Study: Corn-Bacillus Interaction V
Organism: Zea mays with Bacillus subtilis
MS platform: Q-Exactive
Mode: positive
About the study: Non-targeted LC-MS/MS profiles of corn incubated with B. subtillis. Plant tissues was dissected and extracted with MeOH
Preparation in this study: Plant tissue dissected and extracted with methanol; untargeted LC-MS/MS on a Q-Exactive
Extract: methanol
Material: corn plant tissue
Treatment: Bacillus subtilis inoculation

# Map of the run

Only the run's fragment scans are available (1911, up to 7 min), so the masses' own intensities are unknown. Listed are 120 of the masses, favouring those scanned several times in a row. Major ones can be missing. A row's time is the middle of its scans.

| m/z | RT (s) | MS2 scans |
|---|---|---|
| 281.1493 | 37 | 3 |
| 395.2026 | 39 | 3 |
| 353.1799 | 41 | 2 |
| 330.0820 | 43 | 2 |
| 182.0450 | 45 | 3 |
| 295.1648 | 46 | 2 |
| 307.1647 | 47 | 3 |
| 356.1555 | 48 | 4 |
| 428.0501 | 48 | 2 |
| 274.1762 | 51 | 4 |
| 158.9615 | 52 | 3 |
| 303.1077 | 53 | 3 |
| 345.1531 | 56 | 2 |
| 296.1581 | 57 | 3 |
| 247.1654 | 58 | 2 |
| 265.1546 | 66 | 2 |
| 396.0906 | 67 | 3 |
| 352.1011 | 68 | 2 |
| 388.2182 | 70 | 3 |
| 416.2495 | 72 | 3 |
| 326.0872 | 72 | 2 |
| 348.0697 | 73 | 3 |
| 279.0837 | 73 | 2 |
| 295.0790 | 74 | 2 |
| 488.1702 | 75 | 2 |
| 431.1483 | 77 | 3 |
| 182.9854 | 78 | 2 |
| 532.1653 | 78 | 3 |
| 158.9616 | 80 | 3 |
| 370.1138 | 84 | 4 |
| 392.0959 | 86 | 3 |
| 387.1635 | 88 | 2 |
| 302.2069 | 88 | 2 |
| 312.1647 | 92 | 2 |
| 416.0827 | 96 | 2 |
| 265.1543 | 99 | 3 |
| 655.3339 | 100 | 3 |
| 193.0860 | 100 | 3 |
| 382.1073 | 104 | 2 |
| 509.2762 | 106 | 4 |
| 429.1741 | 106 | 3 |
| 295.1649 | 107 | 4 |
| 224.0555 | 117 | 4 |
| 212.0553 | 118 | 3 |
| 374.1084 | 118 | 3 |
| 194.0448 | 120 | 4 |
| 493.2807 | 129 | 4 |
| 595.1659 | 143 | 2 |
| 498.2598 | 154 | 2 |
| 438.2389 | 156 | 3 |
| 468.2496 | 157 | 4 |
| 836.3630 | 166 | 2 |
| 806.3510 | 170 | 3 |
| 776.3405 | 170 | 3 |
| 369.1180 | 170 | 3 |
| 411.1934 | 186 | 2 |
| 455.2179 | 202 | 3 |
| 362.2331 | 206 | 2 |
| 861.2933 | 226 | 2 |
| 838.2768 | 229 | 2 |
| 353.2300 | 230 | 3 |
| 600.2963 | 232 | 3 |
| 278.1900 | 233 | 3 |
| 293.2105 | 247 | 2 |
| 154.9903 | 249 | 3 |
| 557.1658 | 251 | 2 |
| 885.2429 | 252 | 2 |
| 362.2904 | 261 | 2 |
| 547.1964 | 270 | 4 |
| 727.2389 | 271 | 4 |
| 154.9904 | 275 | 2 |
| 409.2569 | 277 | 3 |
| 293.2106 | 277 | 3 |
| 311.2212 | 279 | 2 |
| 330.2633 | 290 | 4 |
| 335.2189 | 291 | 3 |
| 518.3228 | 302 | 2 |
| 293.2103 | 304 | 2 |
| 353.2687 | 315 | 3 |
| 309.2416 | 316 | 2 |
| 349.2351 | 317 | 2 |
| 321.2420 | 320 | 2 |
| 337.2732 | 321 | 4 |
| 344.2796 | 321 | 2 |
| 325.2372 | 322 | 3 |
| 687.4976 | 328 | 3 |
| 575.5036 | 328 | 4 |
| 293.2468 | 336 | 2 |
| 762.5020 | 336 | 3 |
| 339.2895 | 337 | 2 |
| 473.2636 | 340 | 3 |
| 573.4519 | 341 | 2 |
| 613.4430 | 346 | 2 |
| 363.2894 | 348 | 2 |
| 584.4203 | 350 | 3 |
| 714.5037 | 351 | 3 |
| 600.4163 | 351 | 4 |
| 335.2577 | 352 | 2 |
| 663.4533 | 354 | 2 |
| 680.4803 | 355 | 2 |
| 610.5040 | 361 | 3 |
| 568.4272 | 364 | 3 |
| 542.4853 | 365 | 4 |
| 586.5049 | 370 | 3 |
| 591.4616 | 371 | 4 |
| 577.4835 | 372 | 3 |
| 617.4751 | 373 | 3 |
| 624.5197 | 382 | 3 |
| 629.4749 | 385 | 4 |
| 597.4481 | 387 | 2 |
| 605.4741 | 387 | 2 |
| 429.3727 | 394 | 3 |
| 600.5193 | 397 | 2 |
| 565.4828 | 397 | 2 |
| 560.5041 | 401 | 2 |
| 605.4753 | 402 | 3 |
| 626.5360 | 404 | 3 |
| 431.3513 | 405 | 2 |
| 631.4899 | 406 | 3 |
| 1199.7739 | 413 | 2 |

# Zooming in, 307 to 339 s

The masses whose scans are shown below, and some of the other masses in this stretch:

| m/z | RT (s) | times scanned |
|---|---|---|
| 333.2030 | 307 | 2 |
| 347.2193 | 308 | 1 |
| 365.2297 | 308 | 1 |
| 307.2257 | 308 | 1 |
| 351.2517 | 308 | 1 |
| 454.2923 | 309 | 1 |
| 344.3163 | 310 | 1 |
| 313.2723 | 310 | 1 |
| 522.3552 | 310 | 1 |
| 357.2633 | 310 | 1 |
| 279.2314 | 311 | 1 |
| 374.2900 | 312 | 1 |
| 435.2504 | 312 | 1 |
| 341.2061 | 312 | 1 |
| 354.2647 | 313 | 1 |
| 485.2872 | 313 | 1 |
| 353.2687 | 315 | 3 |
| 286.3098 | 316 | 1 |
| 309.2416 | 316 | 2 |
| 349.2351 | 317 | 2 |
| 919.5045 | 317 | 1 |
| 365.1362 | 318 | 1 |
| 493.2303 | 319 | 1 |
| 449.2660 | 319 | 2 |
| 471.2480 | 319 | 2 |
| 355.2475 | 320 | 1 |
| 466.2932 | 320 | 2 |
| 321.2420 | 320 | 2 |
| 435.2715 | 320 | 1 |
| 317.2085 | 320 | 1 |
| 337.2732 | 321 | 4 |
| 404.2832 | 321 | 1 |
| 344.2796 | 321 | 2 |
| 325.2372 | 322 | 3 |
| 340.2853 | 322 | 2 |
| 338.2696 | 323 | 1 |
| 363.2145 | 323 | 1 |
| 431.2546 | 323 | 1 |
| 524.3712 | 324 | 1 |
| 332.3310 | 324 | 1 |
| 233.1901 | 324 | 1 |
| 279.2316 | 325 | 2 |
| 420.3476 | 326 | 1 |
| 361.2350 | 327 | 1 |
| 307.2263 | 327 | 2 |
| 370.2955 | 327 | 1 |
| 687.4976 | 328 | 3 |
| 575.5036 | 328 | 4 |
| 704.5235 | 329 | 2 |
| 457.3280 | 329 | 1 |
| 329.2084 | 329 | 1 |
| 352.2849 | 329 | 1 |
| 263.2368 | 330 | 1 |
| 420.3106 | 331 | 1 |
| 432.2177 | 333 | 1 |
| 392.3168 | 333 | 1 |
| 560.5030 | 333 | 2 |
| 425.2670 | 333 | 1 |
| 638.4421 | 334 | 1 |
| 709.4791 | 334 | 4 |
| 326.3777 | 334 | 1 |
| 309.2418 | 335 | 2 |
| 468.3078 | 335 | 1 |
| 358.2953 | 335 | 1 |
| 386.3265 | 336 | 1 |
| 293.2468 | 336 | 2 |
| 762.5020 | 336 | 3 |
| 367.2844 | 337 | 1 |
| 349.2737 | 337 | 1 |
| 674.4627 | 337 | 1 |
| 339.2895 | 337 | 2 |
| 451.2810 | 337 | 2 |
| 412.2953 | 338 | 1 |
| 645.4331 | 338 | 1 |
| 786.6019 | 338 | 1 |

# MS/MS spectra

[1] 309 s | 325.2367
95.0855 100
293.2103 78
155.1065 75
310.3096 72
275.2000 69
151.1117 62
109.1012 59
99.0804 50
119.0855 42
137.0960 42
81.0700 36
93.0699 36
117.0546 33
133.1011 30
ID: Tentatively the lipid FA 18:3;O2 methyl ester (C19H32O4, [M+H]+).
Fragment ions:
- 81.0700: C6H9+
- 93.0699: C7H9+
- 95.0855: C7H11+
- 99.0804: C6H11O+
- 109.1012: C8H13+
- 117.0546: C5H9O3+
- 119.0855: C9H11+
- 133.1011: C10H13+ (C9H20O4 lost)
- 137.0960: C9H13O+ (C10H20O3 lost)
- 151.1117: C10H15O+ (C9H18O3 lost)
- 155.1065: C9H15O2+ (C10H18O2 lost)
- 275.2000: C18H27O2+
- 293.2103: C18H29O3+ (CH4O lost)

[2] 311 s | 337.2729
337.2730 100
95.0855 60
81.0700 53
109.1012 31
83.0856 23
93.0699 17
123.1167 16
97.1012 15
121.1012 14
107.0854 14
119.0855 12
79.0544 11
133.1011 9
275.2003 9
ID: Tentatively the lipid MG 18:2 (C21H38O4, [M+H-H2O]+).
Fragment ions:
- 79.0544: C6H7+
- 81.0700: C6H9+
- 83.0856: C6H11+
- 93.0699: C7H9+
- 95.0855: C7H11+
- 97.1012: C7H13+
- 107.0854: C8H11+
- 109.1012: C8H13+
- 119.0855: C9H11+
- 121.1012: C9H13+
- 123.1167: C9H15+
- 133.1011: C10H13+
- 275.2003: C18H27O2+
- 337.2730: precursor

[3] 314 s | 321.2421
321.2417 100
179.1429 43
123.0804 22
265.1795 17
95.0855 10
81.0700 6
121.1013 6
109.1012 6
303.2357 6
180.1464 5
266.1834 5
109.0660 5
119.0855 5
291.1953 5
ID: Tentatively the lipid FA 20:4;O (C20H32O3, [M+H]+).
Fragment ions:
- 81.0700: C6H9+
- 95.0855: C7H11+
- 109.0660: C7H9O+
- 109.1012: C8H13+
- 119.0855: C9H11+
- 121.1013: C9H13+
- 123.0804: C8H11O+ (C12H22O2 lost)
- 179.1429: C12H19O+ (C8H14O2 lost)
- 265.1795: C16H25O3+ (C4H8 lost)
- 291.1953: C18H27O3+ (C2H6 lost)
- 321.2417: precursor

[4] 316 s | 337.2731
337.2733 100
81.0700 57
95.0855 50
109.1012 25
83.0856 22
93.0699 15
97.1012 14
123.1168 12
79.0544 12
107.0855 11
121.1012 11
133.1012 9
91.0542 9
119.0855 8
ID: Tentatively the lipid MG 18:2 (C21H38O4, [M+H-H2O]+).
Fragment ions:
- 79.0544: C6H7+
- 81.0700: C6H9+
- 83.0856: C6H11+
- 91.0542: C7H7+
- 93.0699: C7H9+
- 95.0855: C7H11+
- 97.1012: C7H13+
- 107.0855: C8H11+
- 109.1012: C8H13+
- 119.0855: C9H11+
- 121.1012: C9H13+
- 123.1168: C9H15+
- 133.1012: C10H13+
- 337.2733: precursor

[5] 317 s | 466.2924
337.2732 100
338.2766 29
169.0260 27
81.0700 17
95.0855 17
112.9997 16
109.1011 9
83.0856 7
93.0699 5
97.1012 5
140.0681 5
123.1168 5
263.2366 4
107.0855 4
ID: Tentatively CCCCCC=CCC=CCCCCCCCC(=O)OCC(O)COP(=O)(O)OC or a related isomer (C22H41O7P, [M+NH4]+).
Fragment ions:
- 81.0700: C6H9+
- 83.0856: C6H11+
- 93.0699: C7H9+
- 95.0855: C7H11+
- 97.1012: C7H13+
- 107.0855: C8H11+
- 109.1011: C8H13+
- 112.9997: CH6O4P+
- 123.1168: C9H15+
- 169.0260: C4H10O5P+
- 263.2366: C18H31O+
- 337.2732: C21H37O3+

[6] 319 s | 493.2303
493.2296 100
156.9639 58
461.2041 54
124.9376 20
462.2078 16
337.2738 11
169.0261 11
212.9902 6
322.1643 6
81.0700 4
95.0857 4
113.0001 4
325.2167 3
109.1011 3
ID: Comes out with scan 5, and together they fit one molecule, C22H41O7P, as [M+NH4]+ there and [M+2Na-H]+ here. Without that clue: Precursor loses CH4O to 461.2041. Fragments with one fitting formula: 109.1011 C8H13+, 95.0857 C7H11+, 81.0700 C6H9+.

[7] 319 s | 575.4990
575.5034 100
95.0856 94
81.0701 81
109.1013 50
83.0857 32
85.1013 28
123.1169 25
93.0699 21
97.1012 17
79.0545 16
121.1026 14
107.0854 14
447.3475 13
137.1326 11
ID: Fragments with one fitting formula: 137.1326 C10H17+, 123.1169 C9H15+, 109.1013 C8H13+, 107.0854 C8H11+, 97.1012 C7H13+, 95.0856 C7H11+, 93.0699 C7H9+, 85.1013 C6H13+, 83.0857 C6H11+, 81.0701 C6H9+, 79.0545 C6H7+. Tentative formulas, best first: C37H67O4+ 0.15.

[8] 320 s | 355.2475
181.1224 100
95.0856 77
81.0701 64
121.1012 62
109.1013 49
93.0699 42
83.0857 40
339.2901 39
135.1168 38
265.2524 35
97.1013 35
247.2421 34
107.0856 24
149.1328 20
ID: Ion C20H35O5+, likely [M+H]+ of C20H34O5; structure open.
Fragment ions:
- 81.0701: C6H9+
- 83.0857: C6H11+
- 93.0699: C7H9+
- 95.0856: C7H11+
- 97.1013: C7H13+
- 107.0856: C8H11+
- 109.1013: C8H13+
- 121.1012: C9H13+
- 135.1168: C10H15+
- 149.1328: C11H17+
- 181.1224: C11H17O2+ (C9H18O3 lost)
- 247.2421: C18H31+ (C2H4O5 lost)
- 265.2524: C18H33O+ (C2H2O4 lost)

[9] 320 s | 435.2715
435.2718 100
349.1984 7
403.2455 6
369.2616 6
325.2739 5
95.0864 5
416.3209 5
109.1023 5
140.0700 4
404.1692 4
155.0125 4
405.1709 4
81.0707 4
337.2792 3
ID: Ion formula probably C23H40NaO6+.
Structure candidates for C23H40O6 [M+Na]+, most likely first:
- CCCCCCC(O)CC=CCCCCCCC(C(=O)OC)=C(O)C(=O)OCC 0.15
- other 0.85
Fragment ions:
- 81.0707: C6H9+
- 95.0864: C7H11+
- 109.1023: C8H13+
- 325.2739: C20H37O3+ (C3H3NaO3 lost)
- 403.2455: C22H36NaO5+ (CH4O lost)
- 435.2718: precursor

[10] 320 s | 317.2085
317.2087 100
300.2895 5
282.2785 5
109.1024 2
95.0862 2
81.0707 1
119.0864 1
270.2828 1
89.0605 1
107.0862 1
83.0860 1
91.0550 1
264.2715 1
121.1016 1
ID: Ion formula probably C18H30NaO3+. This scan alone may not settle the call.

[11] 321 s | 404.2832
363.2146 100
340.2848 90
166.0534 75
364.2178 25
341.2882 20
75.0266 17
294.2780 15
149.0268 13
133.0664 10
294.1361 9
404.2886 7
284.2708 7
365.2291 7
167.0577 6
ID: Ion C21H42NO4S+, likely [M+H]+ of C21H41NO4S; structure open.
Structure candidates for C21H41NO4S [M+H]+, most likely first:
- 2-(hexadecanoylamino)-4-methylsulfinylbutanoic acid, CCCCCCCCCCCCCCCC(=O)NC(CCS(C)=O)C(=O)O (in silico) 0.14
- other 0.86
Fragment ions:
- 75.0266: C3H7S+
- 149.0268: C5H9O3S+
- 166.0534: C5H12NO3S+
- 294.2780: C19H36NO+ (C2H6O3S lost)
- 340.2848: C20H38NO3+ (CH4OS lost)

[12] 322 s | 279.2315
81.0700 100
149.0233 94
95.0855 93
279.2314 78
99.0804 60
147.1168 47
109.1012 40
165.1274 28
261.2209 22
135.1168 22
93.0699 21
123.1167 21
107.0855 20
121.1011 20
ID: Likely the lipid FA 18:3 (C18H30O2, [M+H]+).
Fragment ions:
- 81.0700: C6H9+ (C12H22O2 lost)
- 93.0699: C7H9+ (C11H22O2 lost)
- 95.0855: C7H11+ (C11H20O2 lost)
- 99.0804: C6H11O+ (C12H20O lost)
- 107.0855: C8H11+ (C10H20O2 lost)
- 109.1012: C8H13+ (C10H18O2 lost)
- 121.1011: C9H13+ (C9H18O2 lost)
- 123.1167: C9H15+ (C9H16O2 lost)
- 135.1168: C10H15+ (C8H16O2 lost)
- 147.1168: C11H15+ (C7H16O2 lost)
- 165.1274: C11H17O+ (C7H14O lost)
- 261.2209: C18H29O+ (H2O lost)
- 279.2314: precursor

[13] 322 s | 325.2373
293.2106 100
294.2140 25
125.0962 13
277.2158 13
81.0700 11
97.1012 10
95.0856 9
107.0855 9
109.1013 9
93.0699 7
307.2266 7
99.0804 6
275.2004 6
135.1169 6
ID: Ion formula probably C19H33O4+. This scan alone may not settle the call.
Fragment ions:
- 81.0700: C6H9+
- 93.0699: C7H9+
- 95.0856: C7H11+
- 97.1012: C7H13+
- 99.0804: C6H11O+
- 107.0855: C8H11+
- 109.1013: C8H13+
- 125.0962: C8H13O+
- 135.1169: C10H15+ (C9H18O4 lost)
- 275.2004: C18H27O2+
- 277.2158: C18H29O2+ (CH4O2 lost)
- 293.2106: C18H29O3+ (CH4O lost)
- 307.2266: C19H31O3+ (H2O lost)

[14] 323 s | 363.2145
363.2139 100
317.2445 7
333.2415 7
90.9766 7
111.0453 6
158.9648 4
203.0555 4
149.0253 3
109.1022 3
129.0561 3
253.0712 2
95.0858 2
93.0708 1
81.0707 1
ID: Ion formula C21H31O5+; adduct and structure open. This scan alone may not settle the call.

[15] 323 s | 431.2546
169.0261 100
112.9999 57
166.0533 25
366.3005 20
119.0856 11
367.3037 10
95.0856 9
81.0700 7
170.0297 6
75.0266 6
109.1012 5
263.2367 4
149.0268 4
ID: Ion formula probably C22H40O6P+. Another ion of the same compound would help confirm this.
Fragment ions:
- 81.0700: C6H9+
- 95.0856: C7H11+
- 109.1012: C8H13+
- 112.9999: CH6O4P+
- 119.0856: C9H11+
- 169.0261: C4H10O5P+
- 263.2367: C18H31O+ (C4H9O5P lost)

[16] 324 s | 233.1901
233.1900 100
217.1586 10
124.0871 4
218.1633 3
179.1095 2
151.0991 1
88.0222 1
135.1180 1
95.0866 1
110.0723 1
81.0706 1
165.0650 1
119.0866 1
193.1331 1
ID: Ion formula probably C16H25O+.
Structure candidates for C16H24O [M+H]+, most likely first:
- 1-(3,5-ditert-butylphenyl)ethanone, CC(=O)c1cc(C(C)(C)C)cc(C(C)(C)C)c1 0.16
- other 0.84
Fragment ions:
- 81.0706: C6H9+ (C10H16O lost)
- 95.0866: C7H11+ (C9H14O lost)
- 119.0866: C9H11+ (C7H14O lost)
- 135.1180: C10H15+ (C6H10O lost)
- 217.1586: C15H21O+ (CH4 lost)
- 233.1900: precursor

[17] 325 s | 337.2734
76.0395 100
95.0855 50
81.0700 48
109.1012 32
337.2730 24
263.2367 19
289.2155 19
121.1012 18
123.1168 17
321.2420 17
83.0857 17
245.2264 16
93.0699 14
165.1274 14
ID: Ion formula C21H37O3+; adduct and structure open.
Fragment ions:
- 81.0700: C6H9+
- 83.0857: C6H11+
- 93.0699: C7H9+
- 95.0855: C7H11+
- 109.1012: C8H13+
- 121.1012: C9H13+
- 123.1168: C9H15+
- 165.1274: C11H17O+ (C10H20O2 lost)
- 245.2264: C18H29+ (C3H8O3 lost)
- 263.2367: C18H31O+ (C3H6O2 lost)
- 289.2155: C19H29O2+
- 321.2420: C20H33O3+ (CH4 lost)
- 337.2730: precursor

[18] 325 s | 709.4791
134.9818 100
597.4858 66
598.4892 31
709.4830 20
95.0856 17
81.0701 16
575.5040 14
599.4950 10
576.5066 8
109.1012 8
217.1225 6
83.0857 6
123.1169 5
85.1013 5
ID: Ion C38H71NaO8P+, likely [M+Na]+ of C38H71O8P; structure open.
Fragment ions:
- 81.0701: C6H9+
- 83.0857: C6H11+
- 85.1013: C6H13+
- 95.0856: C7H11+
- 109.1012: C8H13+
- 123.1169: C9H15+
- 134.9818: CH5NaO4P+
- 217.1225: C14H17O2+
- 709.4830: precursor

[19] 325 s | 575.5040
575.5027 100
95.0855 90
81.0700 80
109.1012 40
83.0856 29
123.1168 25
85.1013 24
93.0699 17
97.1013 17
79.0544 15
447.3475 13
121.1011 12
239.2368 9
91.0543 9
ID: Ion formula probably C37H67O4+.
Fragment ions:
- 79.0544: C6H7+
- 81.0700: C6H9+
- 83.0856: C6H11+
- 85.1013: C6H13+
- 91.0543: C7H7+
- 93.0699: C7H9+
- 95.0855: C7H11+
- 97.1013: C7H13+
- 109.1012: C8H13+
- 121.1011: C9H13+
- 123.1168: C9H15+
- 239.2368: C16H31O+
- 447.3475: C28H47O4+ (C9H20 lost)
- 575.5027: precursor

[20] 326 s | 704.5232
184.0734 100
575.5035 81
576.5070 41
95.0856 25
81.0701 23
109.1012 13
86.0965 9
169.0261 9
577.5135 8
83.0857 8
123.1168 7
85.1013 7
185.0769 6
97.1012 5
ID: Ion formula probably C38H75NO8P+. This scan alone may not settle the call.
Fragment ions:
- 81.0701: C6H9+
- 83.0857: C6H11+
- 85.1013: C6H13+
- 95.0856: C7H11+
- 97.1012: C7H13+
- 109.1012: C8H13+
- 123.1168: C9H15+
- 169.0261: C4H10O5P+
- 184.0734: C5H15NO4P+
- 575.5035: C37H67O4+

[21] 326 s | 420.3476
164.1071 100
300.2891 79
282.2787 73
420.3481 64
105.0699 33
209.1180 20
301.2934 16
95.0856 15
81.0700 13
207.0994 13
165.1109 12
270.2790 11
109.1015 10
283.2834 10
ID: Ion C26H46NO3+, likely [M+H]+ of C26H45NO3; structure open.
Fragment ions:
- 81.0700: C6H9+
- 95.0856: C7H11+
- 105.0699: C8H9+
- 109.1015: C8H13+
- 164.1071: C10H14NO+
- 209.1180: C12H17O3+
- 270.2790: C17H36NO+ (C9H10O2 lost)
- 282.2787: C18H36NO+ (C8H10O2 lost)
- 300.2891: C18H38NO2+ (C8H8O lost)
- 420.3481: precursor

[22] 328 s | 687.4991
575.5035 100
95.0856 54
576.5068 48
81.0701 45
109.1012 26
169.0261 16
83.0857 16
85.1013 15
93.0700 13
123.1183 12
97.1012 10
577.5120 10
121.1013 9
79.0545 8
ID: Ion formula probably C38H72O8P+. Another ion of the same compound would help confirm this.
Fragment ions:
- 79.0545: C6H7+
- 81.0701: C6H9+
- 83.0857: C6H11+
- 85.1013: C6H13+
- 93.0700: C7H9+
- 95.0856: C7H11+
- 97.1012: C7H13+
- 109.1012: C8H13+
- 121.1013: C9H13+
- 169.0261: C4H10O5P+
- 575.5035: C37H67O4+ (CH5O4P lost)

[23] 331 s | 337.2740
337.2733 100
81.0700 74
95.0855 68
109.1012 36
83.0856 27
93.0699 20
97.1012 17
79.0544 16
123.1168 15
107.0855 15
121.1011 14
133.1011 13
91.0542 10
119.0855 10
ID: Tentatively the lipid MG 18:2 (C21H38O4, [M+H-H2O]+).
Fragment ions:
- 79.0544: C6H7+
- 81.0700: C6H9+
- 83.0856: C6H11+
- 91.0542: C7H7+
- 93.0699: C7H9+
- 95.0855: C7H11+
- 97.1012: C7H13+
- 107.0855: C8H11+
- 109.1012: C8H13+
- 119.0855: C9H11+
- 121.1011: C9H13+
- 123.1168: C9H15+
- 133.1011: C10H13+
- 337.2733: precursor

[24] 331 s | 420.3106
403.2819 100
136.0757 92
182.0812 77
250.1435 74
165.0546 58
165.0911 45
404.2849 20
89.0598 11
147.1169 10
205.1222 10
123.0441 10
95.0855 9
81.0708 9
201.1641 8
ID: Ion formula C25H42NO4+; adduct and structure open.
Fragment ions:
- 81.0708: C6H9+
- 95.0855: C7H11+
- 123.0441: C7H7O2+
- 136.0757: C8H10NO+
- 147.1169: C11H15+
- 165.0546: C9H9O3+
- 165.0911: C10H13O2+
- 182.0812: C9H12NO3+
- 201.1641: C15H21+
- 205.1222: C13H17O2+
- 250.1435: C14H20NO3+ (C11H22O lost)
- 403.2819: C25H39O4+ (NH3 lost)

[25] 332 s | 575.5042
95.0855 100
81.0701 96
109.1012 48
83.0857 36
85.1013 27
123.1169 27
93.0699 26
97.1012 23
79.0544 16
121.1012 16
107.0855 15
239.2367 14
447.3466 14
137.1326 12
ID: Ion formula probably C37H67O4+. The call may need more than this one scan.
Fragment ions:
- 79.0544: C6H7+
- 81.0701: C6H9+
- 83.0857: C6H11+
- 85.1013: C6H13+
- 93.0699: C7H9+
- 95.0855: C7H11+
- 97.1012: C7H13+
- 107.0855: C8H11+
- 109.1012: C8H13+
- 121.1012: C9H13+
- 123.1169: C9H15+
- 137.1326: C10H17+
- 239.2367: C16H31O+
- 447.3466: C28H47O4+ (C9H20 lost)

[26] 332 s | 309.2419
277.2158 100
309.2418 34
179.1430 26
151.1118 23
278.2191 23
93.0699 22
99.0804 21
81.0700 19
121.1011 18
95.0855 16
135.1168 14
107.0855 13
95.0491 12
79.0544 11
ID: Likely the lipid FA 18:3;O methyl ester (C19H32O3, [M+H]+).
Fragment ions:
- 79.0544: C6H7+
- 81.0700: C6H9+
- 93.0699: C7H9+
- 95.0491: C6H7O+
- 95.0855: C7H11+
- 99.0804: C6H11O+
- 107.0855: C8H11+
- 121.1011: C9H13+ (C10H20O3 lost)
- 135.1168: C10H15+ (C9H18O3 lost)
- 151.1118: C10H15O+ (C9H18O2 lost)
- 179.1430: C12H19O+ (C7H14O2 lost)
- 277.2158: C18H29O2+ (CH4O lost)
- 309.2418: precursor

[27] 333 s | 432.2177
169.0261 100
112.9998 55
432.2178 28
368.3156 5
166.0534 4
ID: Ion formula probably C22H35NNaO4S+. Another ion of the same compound would help confirm this.
Fragment ions:
- 166.0534: C5H12NO3S+
- 169.0261: C9H6NaO2+
- 432.2178: precursor

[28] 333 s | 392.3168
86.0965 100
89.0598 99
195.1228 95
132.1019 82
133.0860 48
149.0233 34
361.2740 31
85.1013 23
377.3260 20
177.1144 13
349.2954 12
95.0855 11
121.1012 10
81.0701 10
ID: Likely the lipid FA 18:3 amide of leucine (C24H41NO3, [M+H]+).
Fragment ions:
- 81.0701: C6H9+
- 85.1013: C6H13+
- 86.0965: C5H12N+
- 95.0855: C7H11+
- 121.1012: C9H13+
- 132.1019: C6H14NO2+
- 149.0233: C8H5O3+
- 349.2954: C22H39NO2+•
- 361.2740: C23H37O3+ (CH5N lost)

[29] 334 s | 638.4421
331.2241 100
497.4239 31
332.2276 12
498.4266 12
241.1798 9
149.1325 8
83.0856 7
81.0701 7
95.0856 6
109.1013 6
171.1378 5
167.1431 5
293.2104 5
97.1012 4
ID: Ion formula C32H65NO9P+; adduct and structure open. This scan alone may not settle the call.

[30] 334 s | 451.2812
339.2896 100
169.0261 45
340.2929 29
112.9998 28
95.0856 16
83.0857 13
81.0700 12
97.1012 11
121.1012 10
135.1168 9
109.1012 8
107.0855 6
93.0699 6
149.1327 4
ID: Tentatively CCCCCCCCC=CCCCCCCCC(=O)OCC(O)COP(=O)(O)OC or a related isomer (C22H43O7P, [M+H]+). Likely class: Glycerophospholipids.
Fragment ions:
- 81.0700: C6H9+
- 83.0857: C6H11+
- 93.0699: C7H9+
- 95.0856: C7H11+
- 97.1012: C7H13+
- 107.0855: C8H11+
- 109.1012: C8H13+
- 112.9998: CH6O4P+
- 121.1012: C9H13+
- 135.1168: C10H15+
- 149.1327: C11H17+
- 169.0261: C4H10O5P+
- 339.2896: C21H39O3+ (CH5O4P lost)

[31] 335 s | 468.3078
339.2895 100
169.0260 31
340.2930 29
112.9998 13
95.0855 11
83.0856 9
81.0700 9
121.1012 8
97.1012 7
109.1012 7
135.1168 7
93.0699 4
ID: Appears at about the same time as scan 30, and together they fit one molecule, C22H43O7P, as [M+H]+ there and [M+NH4]+ here. So this ion is probably C22H47NO7P+.
Structure candidates for C22H43O7P [M+NH4]+, most likely first:
- CCCCCCCCC=CCCCCCCCC(=O)OCC(O)COP(=O)(O)OC 0.49
- CCCCCCCCC=CCCCCCCCC(=O)OC(CO)COP(=O)(O)OC 0.07
- other 0.44
Fragment ions:
- 81.0700: C6H9+
- 83.0856: C6H11+
- 93.0699: C7H9+
- 95.0855: C7H11+
- 97.1012: C7H13+
- 109.1012: C8H13+
- 112.9998: CH6O4P+
- 121.1012: C9H13+
- 135.1168: C10H15+
- 169.0260: C4H10O5P+
- 339.2895: C21H39O3+

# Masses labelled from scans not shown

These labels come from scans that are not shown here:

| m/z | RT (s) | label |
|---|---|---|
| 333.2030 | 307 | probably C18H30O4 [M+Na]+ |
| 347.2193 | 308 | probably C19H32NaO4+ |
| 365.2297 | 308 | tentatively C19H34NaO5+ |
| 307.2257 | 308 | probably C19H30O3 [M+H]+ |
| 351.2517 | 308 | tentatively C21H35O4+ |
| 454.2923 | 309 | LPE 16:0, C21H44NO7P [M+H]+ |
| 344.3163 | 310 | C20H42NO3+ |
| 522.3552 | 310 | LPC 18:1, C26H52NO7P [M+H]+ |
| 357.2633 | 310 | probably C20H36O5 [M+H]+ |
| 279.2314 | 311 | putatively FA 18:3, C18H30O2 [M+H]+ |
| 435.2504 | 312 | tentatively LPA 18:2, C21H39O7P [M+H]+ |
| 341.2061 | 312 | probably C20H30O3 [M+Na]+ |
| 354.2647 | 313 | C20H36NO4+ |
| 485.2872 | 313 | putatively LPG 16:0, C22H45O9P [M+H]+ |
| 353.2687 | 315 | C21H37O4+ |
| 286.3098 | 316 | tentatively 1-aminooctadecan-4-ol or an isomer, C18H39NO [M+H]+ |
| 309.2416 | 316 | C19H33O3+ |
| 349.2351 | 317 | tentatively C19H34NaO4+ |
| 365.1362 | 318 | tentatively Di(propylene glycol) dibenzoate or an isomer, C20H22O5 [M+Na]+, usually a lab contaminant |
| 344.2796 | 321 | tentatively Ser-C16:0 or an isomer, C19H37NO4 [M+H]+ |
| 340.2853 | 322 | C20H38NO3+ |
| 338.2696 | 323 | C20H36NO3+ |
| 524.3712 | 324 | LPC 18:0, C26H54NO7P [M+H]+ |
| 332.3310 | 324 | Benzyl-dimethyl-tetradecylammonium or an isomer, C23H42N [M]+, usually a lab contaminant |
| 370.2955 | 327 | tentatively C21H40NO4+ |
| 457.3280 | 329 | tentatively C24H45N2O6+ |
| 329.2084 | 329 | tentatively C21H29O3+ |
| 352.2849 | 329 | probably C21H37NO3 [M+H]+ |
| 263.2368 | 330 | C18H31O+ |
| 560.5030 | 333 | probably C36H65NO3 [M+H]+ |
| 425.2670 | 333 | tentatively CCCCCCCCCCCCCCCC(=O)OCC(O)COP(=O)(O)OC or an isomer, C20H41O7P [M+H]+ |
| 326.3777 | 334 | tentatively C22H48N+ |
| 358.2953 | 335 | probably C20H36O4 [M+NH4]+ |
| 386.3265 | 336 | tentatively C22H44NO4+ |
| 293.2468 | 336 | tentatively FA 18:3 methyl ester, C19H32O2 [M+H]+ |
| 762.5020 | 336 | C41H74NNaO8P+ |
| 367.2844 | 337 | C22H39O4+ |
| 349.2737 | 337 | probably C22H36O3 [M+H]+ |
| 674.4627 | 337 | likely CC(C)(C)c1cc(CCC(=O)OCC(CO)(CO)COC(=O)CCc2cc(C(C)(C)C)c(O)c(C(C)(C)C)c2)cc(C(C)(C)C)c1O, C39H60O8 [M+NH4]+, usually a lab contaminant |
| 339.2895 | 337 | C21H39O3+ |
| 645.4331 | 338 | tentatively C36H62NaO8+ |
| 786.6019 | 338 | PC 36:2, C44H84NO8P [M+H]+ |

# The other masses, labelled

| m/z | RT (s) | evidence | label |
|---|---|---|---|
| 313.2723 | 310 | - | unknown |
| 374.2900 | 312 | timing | probably [M+NH4]+ of the molecule that gives 357.2633 (C20H36O5) |
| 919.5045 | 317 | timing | probably [2M+Na]+ of the molecule that gives 466.2932 (tentatively CCCCCC=CCC=CCCCCCCCC(=O)OCC(O)COP(=O)(O)OC or an isomer) |
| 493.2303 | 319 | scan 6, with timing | probably [M+2Na-H]+ of the molecule that gives 466.2932 (tentatively CCCCCC=CCC=CCCCCCCCC(=O)OCC(O)COP(=O)(O)OC or an isomer) |
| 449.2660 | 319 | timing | probably [M+H]+ of the molecule that gives 466.2932 (tentatively CCCCCC=CCC=CCCCCCCCC(=O)OCC(O)COP(=O)(O)OC or an isomer) |
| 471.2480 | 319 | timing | probably [M+Na]+ of the molecule that gives 466.2932 (tentatively CCCCCC=CCC=CCCCCCCCC(=O)OCC(O)COP(=O)(O)OC or an isomer) |
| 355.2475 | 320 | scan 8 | probably C20H34O5 [M+H]+ |
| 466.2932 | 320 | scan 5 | tentatively CCCCCC=CCC=CCCCCCCCC(=O)OCC(O)COP(=O)(O)OC or an isomer, C22H41O7P [M+NH4]+ |
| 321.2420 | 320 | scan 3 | tentatively FA 20:4;O, C20H32O3 [M+H]+ |
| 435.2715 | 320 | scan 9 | tentatively C23H40NaO6+ |
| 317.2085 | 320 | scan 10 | tentatively C18H30NaO3+ |
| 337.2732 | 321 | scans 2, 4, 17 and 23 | tentatively MG 18:2, C21H38O4 [M+H-H2O]+ |
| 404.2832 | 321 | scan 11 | probably C21H41NO4S [M+H]+ |
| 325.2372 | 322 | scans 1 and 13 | tentatively FA 18:3;O2 methyl ester, C19H32O4 [M+H]+ |
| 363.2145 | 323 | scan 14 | probably C21H31O5+ |
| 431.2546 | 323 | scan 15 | tentatively C22H40O6P+ |
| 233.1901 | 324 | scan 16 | tentatively C16H25O+ |
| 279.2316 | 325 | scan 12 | likely FA 18:3, C18H30O2 [M+H]+ |
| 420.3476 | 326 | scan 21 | probably C26H45NO3 [M+H]+ |
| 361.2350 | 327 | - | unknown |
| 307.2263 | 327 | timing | probably [M+H-H2O]+ of the molecule that gives 325.2372 (tentatively FA 18:3;O2 methyl ester) |
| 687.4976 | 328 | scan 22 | tentatively C38H72O8P+ |
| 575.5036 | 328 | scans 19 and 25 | tentatively C37H67O4+ |
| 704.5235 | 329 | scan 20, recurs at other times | tentatively C38H75NO8P+ (perhaps background, or a peak's tail) |
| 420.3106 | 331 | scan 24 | C25H42NO4+ |
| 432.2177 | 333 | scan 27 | tentatively C22H35NNaO4S+ |
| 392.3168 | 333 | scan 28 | likely FA 18:3 amide of leucine, C24H41NO3 [M+H]+ |
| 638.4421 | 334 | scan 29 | probably C32H65NO9P+ |
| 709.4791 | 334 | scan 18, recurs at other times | probably C38H71O8P [M+Na]+ (perhaps background, or a peak's tail) |
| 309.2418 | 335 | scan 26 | likely FA 18:3;O methyl ester, C19H32O3 [M+H]+ |
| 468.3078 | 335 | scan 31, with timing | probably [M+NH4]+ of the molecule that gives 451.2810 (tentatively CCCCCCCCC=CCCCCCCCC(=O)OCC(O)COP(=O)(O)OC or an isomer) |
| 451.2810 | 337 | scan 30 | tentatively CCCCCCCCC=CCCCCCCCC(=O)OCC(O)COP(=O)(O)OC or an isomer, C22H43O7P [M+H]+ |
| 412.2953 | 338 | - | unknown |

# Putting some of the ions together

- At 310 s, 2 masses probably come from one molecule, C20H36O5: 357.2633 [M+H]+ and 374.2900 [M+NH4]+.
- At 320 s, 5 masses probably come from one molecule, tentatively CCCCCC=CCC=CCCCCCCCC(=O)OCC(O)COP(=O)(O)OC or an isomer (C22H41O7P): 466.2932 [M+NH4]+, 449.2660 [M+H]+, 471.2480 [M+Na]+, 493.2303 [M+2Na-H]+ and 919.5045 [2M+Na]+.
- At 322 s, 2 masses probably come from one molecule, tentatively FA 18:3;O2 methyl ester (C19H32O4): 325.2372 [M+H]+ and 307.2263 [M+H-H2O]+.
- At 337 s, 2 masses probably come from one molecule, tentatively CCCCCCCCC=CCCCCCCCC(=O)OCC(O)COP(=O)(O)OC or an isomer (C22H43O7P): 451.2810 [M+H]+ and 468.3078 [M+NH4]+.